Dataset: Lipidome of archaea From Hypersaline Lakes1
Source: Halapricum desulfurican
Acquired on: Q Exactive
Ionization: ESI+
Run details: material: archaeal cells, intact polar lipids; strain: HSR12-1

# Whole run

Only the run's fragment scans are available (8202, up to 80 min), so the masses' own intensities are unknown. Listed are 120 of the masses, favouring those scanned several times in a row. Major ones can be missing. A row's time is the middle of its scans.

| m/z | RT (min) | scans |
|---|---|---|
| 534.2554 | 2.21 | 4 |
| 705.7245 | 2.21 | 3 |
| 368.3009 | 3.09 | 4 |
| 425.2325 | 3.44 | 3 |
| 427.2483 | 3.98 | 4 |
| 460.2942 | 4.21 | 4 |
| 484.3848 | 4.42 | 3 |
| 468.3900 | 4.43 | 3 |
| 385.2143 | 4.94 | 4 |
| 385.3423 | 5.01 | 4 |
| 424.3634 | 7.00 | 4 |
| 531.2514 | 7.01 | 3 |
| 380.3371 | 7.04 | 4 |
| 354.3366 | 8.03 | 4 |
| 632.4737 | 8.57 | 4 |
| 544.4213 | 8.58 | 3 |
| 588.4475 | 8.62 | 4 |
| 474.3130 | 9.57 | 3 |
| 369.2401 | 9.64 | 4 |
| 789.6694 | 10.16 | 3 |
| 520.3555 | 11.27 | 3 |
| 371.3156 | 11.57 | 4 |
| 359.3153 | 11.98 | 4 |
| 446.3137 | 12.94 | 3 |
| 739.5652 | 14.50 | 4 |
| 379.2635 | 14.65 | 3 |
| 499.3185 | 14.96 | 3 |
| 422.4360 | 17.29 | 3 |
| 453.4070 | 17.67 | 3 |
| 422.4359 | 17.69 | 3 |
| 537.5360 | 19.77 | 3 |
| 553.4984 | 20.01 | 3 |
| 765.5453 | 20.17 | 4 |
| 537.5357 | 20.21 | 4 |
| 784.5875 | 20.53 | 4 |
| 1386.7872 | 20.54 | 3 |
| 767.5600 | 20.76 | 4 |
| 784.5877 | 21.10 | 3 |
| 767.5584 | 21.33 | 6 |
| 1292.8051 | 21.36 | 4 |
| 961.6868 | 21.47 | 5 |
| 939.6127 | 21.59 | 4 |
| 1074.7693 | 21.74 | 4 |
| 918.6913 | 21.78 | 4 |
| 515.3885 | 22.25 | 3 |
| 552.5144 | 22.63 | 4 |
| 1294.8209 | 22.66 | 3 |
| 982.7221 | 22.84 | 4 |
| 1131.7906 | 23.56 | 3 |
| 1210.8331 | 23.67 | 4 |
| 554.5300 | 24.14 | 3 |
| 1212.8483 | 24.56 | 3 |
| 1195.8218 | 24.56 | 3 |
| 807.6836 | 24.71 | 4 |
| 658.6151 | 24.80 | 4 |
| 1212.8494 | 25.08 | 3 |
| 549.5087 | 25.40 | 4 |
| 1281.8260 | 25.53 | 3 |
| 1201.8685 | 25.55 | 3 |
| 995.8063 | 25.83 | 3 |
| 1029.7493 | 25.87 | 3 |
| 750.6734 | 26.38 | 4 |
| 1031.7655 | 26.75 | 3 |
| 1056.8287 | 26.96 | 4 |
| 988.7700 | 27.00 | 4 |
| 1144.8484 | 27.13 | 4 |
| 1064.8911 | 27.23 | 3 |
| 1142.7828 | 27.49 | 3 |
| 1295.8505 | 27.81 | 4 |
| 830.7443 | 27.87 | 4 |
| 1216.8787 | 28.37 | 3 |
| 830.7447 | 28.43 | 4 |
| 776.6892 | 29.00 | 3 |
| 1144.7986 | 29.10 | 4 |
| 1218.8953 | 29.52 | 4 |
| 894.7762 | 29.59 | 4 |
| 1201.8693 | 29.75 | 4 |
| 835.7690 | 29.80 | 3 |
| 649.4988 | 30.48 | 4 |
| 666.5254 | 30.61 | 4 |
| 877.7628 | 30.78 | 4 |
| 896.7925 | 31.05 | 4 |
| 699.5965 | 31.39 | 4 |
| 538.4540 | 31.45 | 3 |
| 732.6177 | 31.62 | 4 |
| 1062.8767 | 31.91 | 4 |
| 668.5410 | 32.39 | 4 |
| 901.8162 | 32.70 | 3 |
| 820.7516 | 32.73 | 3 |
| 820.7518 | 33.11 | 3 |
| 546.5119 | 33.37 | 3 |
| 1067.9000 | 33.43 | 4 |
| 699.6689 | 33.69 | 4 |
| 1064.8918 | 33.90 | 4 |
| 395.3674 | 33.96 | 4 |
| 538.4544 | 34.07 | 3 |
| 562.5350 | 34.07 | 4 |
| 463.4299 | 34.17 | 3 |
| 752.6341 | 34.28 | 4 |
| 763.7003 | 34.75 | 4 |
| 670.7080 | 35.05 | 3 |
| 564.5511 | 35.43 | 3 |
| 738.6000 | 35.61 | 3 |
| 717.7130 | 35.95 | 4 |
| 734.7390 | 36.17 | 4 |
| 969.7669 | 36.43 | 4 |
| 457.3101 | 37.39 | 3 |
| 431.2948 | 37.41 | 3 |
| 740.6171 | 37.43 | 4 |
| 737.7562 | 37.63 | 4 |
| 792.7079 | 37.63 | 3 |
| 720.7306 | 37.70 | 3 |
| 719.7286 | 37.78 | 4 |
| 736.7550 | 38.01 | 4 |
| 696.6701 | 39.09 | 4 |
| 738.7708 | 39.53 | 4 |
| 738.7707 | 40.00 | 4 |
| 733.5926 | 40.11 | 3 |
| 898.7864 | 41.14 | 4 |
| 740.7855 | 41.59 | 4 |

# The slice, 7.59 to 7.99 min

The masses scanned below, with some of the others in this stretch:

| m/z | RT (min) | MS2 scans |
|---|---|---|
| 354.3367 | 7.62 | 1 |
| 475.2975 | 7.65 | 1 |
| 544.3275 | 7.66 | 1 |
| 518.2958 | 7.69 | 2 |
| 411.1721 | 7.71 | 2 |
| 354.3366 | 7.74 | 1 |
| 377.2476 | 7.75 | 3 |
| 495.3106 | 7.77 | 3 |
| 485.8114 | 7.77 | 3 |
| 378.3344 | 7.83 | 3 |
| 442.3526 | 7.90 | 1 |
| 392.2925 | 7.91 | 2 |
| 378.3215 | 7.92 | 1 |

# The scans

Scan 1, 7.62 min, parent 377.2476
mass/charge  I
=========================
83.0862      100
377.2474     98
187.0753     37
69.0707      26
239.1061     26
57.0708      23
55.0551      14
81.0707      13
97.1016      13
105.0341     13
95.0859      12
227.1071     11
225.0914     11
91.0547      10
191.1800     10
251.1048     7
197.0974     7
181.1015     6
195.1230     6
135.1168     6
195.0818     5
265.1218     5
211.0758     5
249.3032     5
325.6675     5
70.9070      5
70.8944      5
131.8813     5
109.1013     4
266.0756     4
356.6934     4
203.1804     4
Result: Tentative composition C26H33O2+.
Chance of each structure for C26H32O2 [M+H]+:
- CC(C)=CCCC(C)=CCCC(C)=CCC1=C(C)C(=O)c2ccccc2C1=O, p=38%
- CC(C)=CCCC(C)=CCCC1(C)C=Cc2c(C)c(O)c3ccccc3c2O1, p=8%
- not listed, p=54%
Assigned peaks:
- 55.0551 C4H7+
- 57.0708 C4H9+
- 69.0707 C5H9+
- 81.0707 C6H9+
- 83.0862 C6H11+
- 91.0547 C7H7+
- 95.0859 C7H11+
- 97.1016 C7H13+
- 105.0341 C7H5O+
- 109.1013 C8H13+
- 135.1168 C10H15+
- 181.1015 C14H13+
- 187.0753 C12H11O2+
- 191.1800 C14H23+
- 195.0818 C14H11O+
- 197.0974 C14H13O+
- 203.1804 C15H23+
- 211.0758 C14H11O2+
- 225.0914 C15H13O2+
- 227.1071 C15H15O2+
- 377.2474 C26H33O2+ (precursor)

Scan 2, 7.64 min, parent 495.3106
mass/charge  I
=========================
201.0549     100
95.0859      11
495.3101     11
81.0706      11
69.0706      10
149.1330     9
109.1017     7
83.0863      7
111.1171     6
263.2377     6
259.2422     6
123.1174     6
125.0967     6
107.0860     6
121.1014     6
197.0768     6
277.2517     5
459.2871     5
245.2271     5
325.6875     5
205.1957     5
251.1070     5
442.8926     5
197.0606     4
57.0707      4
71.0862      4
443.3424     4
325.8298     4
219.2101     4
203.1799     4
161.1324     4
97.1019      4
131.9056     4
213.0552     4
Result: Fragments with one fitting formula: 149.1330 C11H17+, 125.0967 C8H13O+, 123.1174 C9H15+, 121.1014 C9H13+, 111.1171 C8H15+, 109.1017 C8H13+, 107.0860 C8H11+, 95.0859 C7H11+, 83.0863 C6H11+, 81.0706 C6H9+, 69.0706 C5H9+. Formula: undetermined. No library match.

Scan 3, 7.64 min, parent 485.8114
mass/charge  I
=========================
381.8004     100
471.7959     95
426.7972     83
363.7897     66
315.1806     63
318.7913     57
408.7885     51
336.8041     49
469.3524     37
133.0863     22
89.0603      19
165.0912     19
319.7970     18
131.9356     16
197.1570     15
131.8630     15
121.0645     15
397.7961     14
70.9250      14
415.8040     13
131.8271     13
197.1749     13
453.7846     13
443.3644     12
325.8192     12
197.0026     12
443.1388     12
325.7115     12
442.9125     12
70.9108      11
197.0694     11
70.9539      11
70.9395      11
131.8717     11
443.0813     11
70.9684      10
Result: Likely inorganic or metal-containing ion.

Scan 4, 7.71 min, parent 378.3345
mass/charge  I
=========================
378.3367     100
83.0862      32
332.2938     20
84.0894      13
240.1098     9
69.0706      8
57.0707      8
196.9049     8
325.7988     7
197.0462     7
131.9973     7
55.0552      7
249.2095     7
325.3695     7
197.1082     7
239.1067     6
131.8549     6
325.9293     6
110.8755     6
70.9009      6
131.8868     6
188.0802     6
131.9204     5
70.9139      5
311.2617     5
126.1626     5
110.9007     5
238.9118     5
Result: Neutral losses: C2H6O to 332.2938. Fragments with one fitting formula: 83.0862 C6H11+, 69.0706 C5H9+. Formula: undetermined. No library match.

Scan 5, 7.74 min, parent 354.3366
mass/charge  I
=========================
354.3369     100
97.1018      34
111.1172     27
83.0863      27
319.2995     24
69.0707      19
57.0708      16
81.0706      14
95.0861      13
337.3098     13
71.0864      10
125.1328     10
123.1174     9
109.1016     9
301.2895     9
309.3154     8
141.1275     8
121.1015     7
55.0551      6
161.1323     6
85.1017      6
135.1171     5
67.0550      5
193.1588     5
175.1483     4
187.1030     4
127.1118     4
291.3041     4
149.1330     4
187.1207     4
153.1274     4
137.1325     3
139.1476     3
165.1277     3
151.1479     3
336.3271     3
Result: Composition C22H44NO2+; not identified further.
Assigned peaks:
- 55.0551 C4H7+
- 57.0708 C4H9+
- 67.0550 C5H7+
- 69.0707 C5H9+
- 71.0864 C5H11+
- 81.0706 C6H9+
- 83.0863 C6H11+
- 85.1017 C6H13+
- 95.0861 C7H11+
- 97.1018 C7H13+
- 109.1016 C8H13+
- 111.1172 C8H15+
- 121.1015 C9H13+
- 123.1174 C9H15+
- 125.1328 C9H17+
- 127.1118 C8H15O+
- 135.1171 C10H15+
- 137.1325 C10H17+
- 141.1275 C9H17O+
- 149.1330 C11H17+
- 151.1479 C11H19+
- 153.1274 C10H17O+
- 161.1323 C12H17+
- 165.1277 C11H17O+
- 175.1483 C13H19+
- 193.1588 C13H21O+
- 301.2895 C22H37+ (2 H2O + NH3 lost)
- 336.3271 C22H42NO+ (H2O lost)
- 354.3369 C22H44NO2+ (precursor)

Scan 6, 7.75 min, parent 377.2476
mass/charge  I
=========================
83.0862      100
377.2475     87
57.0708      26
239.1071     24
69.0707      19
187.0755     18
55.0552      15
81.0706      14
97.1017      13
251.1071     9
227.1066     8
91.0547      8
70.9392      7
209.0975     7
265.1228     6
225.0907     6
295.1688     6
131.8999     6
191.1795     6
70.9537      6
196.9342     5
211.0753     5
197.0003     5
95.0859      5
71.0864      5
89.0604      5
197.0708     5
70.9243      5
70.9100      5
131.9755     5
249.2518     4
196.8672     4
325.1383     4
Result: Tentative formulas, best first: C26H33O2+, score 0.69. Assuming C26H33O2+: assigned ions: 265.1228 C18H17O2+, 251.1071 C17H15O2+, 239.1071 C16H15O2+, 209.0975 C15H13O+, 191.1795 C14H23+, 187.0755 C12H11O2+, 97.1017 C7H13+, 95.0859 C7H11+, 91.0547 C7H7+, 83.0862 C6H11+, 81.0706 C6H9+, 71.0864 C5H11+, 69.0707 C5H9+, 57.0708 C4H9+, 55.0552 C4H7+. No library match.

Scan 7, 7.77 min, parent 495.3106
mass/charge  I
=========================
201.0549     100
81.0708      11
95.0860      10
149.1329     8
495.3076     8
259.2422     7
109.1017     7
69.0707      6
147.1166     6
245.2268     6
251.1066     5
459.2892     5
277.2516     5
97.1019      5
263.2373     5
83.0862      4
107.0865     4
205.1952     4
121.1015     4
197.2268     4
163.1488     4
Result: Fragments with one fitting formula: 149.1329 C11H17+, 109.1017 C8H13+, 97.1019 C7H13+, 95.0860 C7H11+, 81.0708 C6H9+, 69.0707 C5H9+. Formula: undetermined. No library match.

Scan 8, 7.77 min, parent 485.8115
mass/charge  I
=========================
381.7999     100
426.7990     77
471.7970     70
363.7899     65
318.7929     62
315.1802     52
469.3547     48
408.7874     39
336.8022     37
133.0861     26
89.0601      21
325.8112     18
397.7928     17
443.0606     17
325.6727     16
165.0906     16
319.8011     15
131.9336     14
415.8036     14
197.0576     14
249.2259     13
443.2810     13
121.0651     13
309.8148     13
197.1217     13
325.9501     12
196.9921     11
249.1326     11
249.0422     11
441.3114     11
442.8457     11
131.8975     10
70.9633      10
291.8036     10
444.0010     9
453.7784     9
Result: Likely inorganic or metal-containing ion.

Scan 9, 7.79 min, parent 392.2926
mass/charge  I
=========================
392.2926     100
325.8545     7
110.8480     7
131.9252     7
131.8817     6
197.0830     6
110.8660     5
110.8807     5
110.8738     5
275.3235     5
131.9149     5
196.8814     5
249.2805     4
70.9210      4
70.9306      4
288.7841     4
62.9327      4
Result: Tentative composition C22H43KNO2+. This ion alone may not settle the call.

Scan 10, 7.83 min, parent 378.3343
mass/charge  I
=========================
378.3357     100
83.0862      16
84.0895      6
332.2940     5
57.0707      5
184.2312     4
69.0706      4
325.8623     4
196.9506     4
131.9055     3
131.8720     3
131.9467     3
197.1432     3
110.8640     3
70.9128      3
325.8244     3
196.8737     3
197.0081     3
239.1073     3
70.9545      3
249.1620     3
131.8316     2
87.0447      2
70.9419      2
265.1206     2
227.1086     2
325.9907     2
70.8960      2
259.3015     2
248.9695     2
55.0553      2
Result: Neutral losses: C2H6O to 332.2940. Fragments with one fitting formula: 87.0447 C4H7O2+, 83.0862 C6H11+, 69.0706 C5H9+. Formula: undetermined. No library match.

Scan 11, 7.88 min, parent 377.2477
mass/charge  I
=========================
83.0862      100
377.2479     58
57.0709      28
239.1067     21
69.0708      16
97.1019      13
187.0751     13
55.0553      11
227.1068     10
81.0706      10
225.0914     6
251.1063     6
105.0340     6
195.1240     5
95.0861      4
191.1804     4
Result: Tentative composition C26H33O2+.
Chance of each structure for C26H32O2 [M+H]+:
- CC(C)=CCCC(C)=CCCC(C)=CCC1=C(C)C(=O)c2ccccc2C1=O, p=38%
- CC(C)=CCCC(C)=CCCC1(C)C=Cc2c(C)c(O)c3ccccc3c2O1, p=8%
- not listed, p=54%
Assigned peaks:
- 55.0553 C4H7+
- 57.0709 C4H9+
- 69.0708 C5H9+
- 81.0706 C6H9+
- 83.0862 C6H11+
- 95.0861 C7H11+
- 97.1019 C7H13+
- 105.0340 C7H5O+
- 191.1804 C14H23+
- 225.0914 C15H13O2+
- 227.1068 C15H15O2+
- 377.2479 C26H33O2+ (precursor)

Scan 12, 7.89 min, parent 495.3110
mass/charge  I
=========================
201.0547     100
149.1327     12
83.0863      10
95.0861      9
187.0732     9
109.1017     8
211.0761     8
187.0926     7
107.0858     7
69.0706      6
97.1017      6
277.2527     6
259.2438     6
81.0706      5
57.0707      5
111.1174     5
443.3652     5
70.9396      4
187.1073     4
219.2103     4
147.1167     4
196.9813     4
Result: Fragments with one fitting formula: 111.1174 C8H15+, 109.1017 C8H13+, 107.0858 C8H11+, 97.1017 C7H13+, 95.0861 C7H11+, 83.0863 C6H11+, 81.0706 C6H9+, 69.0706 C5H9+. Formula: undetermined. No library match.

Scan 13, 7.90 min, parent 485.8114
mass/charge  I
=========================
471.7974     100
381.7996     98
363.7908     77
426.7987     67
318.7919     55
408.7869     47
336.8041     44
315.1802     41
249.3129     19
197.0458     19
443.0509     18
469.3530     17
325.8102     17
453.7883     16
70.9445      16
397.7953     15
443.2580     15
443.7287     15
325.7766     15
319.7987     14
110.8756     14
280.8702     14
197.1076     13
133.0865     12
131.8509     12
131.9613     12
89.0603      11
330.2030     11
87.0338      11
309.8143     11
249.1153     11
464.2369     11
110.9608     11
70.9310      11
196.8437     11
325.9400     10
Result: Likely inorganic or metal-containing ion.

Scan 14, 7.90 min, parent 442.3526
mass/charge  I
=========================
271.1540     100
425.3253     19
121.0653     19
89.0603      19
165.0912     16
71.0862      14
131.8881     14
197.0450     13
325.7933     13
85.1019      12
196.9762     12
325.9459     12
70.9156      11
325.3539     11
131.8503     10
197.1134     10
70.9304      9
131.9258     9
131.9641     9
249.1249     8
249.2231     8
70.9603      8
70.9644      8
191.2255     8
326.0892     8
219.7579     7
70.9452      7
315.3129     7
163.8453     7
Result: Tentative composition C25H48NO5+.

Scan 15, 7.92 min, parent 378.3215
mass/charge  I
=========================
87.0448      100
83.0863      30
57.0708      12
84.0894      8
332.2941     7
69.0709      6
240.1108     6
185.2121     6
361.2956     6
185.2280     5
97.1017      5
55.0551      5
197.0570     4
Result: Tentative composition C20H44NO5+.
Assigned peaks:
- 55.0551 C4H7+
- 57.0708 C4H9+
- 69.0709 C5H9+
- 83.0863 C6H11+
- 87.0448 C4H7O2+
- 97.1017 C7H13+
- 185.2280 C13H29+
- 361.2956 C20H41O5+ (NH3 lost)

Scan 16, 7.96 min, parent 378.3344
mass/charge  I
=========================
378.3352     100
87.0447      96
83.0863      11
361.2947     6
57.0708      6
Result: Fragments with one fitting formula: 87.0447 C4H7O2+, 83.0863 C6H11+. Formula: undetermined. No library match.

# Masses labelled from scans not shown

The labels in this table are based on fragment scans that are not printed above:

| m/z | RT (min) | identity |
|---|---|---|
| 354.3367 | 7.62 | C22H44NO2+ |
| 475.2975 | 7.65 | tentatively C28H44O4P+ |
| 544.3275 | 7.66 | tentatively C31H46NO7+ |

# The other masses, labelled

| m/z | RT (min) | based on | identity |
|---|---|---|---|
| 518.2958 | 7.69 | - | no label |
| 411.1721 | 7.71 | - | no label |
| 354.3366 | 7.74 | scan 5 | C22H44NO2+ |
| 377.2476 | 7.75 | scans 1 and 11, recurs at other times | tentatively C26H33O2+ (perhaps background, or a peak's tail) |
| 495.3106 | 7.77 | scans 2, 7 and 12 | no label |
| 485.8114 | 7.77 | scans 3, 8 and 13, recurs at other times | probably an inorganic or metal-containing ion (perhaps background, or a peak's tail) |
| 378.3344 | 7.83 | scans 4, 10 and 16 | no label |
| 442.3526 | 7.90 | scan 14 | tentatively C25H48NO5+ |
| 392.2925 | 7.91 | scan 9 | tentatively C22H43KNO2+ |
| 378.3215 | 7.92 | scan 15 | tentatively C20H44NO5+ |